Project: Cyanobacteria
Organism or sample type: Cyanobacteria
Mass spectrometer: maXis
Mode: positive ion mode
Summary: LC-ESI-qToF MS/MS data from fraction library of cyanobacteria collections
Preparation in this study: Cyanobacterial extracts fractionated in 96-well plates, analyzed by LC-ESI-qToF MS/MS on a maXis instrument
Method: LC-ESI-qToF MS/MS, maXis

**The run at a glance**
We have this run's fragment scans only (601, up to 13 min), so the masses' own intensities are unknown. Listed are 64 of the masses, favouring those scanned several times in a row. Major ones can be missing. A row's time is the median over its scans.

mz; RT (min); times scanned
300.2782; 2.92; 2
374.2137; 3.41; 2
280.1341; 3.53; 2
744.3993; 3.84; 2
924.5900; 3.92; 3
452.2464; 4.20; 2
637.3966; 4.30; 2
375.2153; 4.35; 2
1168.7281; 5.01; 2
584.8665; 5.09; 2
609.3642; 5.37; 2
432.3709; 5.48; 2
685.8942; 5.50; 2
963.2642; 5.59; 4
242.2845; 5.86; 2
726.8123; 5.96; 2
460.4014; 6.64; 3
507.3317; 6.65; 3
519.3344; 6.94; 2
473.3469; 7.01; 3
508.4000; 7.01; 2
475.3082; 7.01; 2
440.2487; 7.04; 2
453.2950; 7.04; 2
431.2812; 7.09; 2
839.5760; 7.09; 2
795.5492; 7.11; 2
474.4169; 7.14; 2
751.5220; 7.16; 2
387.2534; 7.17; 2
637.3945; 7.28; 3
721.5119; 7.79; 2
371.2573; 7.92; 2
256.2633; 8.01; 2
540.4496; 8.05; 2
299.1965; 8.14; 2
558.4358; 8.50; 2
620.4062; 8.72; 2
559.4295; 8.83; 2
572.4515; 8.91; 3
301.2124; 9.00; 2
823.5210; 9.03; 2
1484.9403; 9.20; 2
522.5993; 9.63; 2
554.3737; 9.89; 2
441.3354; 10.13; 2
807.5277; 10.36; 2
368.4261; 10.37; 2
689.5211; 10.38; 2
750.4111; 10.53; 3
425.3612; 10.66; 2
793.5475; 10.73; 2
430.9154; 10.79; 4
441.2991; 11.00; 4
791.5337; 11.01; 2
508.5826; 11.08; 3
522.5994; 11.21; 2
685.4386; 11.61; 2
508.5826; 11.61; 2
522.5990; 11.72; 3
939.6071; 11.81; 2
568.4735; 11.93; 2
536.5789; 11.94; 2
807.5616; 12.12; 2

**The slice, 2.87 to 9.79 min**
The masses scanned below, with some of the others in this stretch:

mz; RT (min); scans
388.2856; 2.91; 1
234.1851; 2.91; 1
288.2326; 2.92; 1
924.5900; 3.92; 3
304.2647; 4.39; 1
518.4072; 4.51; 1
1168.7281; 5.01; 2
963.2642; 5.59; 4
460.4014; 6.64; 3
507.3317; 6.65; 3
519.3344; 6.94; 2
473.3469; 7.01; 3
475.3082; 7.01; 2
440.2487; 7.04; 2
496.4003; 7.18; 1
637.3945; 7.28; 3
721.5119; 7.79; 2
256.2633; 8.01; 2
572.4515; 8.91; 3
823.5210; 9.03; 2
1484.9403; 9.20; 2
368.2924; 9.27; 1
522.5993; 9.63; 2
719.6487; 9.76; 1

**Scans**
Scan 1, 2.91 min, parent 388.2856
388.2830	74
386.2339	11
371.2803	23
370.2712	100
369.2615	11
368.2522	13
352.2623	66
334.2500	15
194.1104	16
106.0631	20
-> Tentative composition C24H38NO3+. (p = 0.76).
Peaks:
- 388.2830 = C24H38NO3+ precursor
- 370.2712 = C24H36NO2+ loss of H2O
- 352.2623 = C24H34NO+ loss of 2 H2O

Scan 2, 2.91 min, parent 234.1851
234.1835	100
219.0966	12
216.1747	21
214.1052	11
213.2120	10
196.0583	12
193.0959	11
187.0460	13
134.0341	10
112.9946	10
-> Tentative composition C15H24NO+.

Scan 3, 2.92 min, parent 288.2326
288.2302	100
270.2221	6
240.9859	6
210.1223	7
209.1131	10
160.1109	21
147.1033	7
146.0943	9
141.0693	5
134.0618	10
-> Tentative composition C19H30NO+.

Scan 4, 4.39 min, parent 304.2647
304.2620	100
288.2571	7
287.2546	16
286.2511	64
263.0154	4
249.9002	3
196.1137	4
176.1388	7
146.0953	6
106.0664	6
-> Tentative composition C20H34NO+. (p = 0.68).
Peaks:
- 304.2620 = C20H34NO+ precursor
- 286.2511 = C20H32N+ loss of H2O
- 146.0953 = C10H12N+
- 106.0664 = C7H8N+

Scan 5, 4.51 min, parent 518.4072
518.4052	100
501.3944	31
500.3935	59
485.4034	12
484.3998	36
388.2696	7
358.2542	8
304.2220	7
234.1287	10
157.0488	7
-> Tentative composition C28H56NO7+.

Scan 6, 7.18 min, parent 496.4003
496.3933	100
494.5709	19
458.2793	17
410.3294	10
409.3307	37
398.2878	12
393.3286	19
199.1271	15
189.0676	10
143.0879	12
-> Tentative composition C29H54NO5+.

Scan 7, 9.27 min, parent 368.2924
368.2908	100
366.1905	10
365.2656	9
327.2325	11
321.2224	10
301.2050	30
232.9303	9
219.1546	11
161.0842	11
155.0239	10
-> Tentative composition C23H39NNaO+. Another ion of the same compound would help confirm this.

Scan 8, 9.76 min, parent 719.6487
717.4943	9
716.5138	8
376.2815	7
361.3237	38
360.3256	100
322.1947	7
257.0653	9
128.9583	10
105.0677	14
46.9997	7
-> Tentative composition C48H83N2O2+. Another ion of the same compound would help confirm this. (p = 0.62).
Peaks:
- 361.3237 = C23H41N2O+
- 360.3256 = C24H42NO+

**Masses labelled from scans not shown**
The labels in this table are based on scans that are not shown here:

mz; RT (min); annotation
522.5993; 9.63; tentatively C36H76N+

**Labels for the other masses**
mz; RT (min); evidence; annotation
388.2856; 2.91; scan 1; tentatively C24H38NO3+
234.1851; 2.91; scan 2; tentatively C15H24NO+
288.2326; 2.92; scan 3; tentatively C19H30NO+
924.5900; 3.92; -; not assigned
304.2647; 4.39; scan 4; tentatively C20H34NO+
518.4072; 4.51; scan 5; tentatively C28H56NO7+
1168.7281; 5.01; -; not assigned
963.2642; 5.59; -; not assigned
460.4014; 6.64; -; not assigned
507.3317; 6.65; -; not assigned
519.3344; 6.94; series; probably a PEG-type polymer or detergent, one of a series 44.026 Da apart in neutral mass
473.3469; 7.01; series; probably a PEG-type polymer or detergent, one of a series 44.026 Da apart in neutral mass
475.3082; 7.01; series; probably a PEG-type polymer or detergent, one of a series 44.026 Da apart in neutral mass
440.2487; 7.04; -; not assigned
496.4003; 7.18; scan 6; tentatively C29H54NO5+
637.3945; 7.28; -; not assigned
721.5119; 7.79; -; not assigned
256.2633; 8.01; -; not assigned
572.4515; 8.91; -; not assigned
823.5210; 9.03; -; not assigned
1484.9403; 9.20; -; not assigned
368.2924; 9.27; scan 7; tentatively C23H39NNaO+
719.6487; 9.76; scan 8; tentatively C48H83N2O2+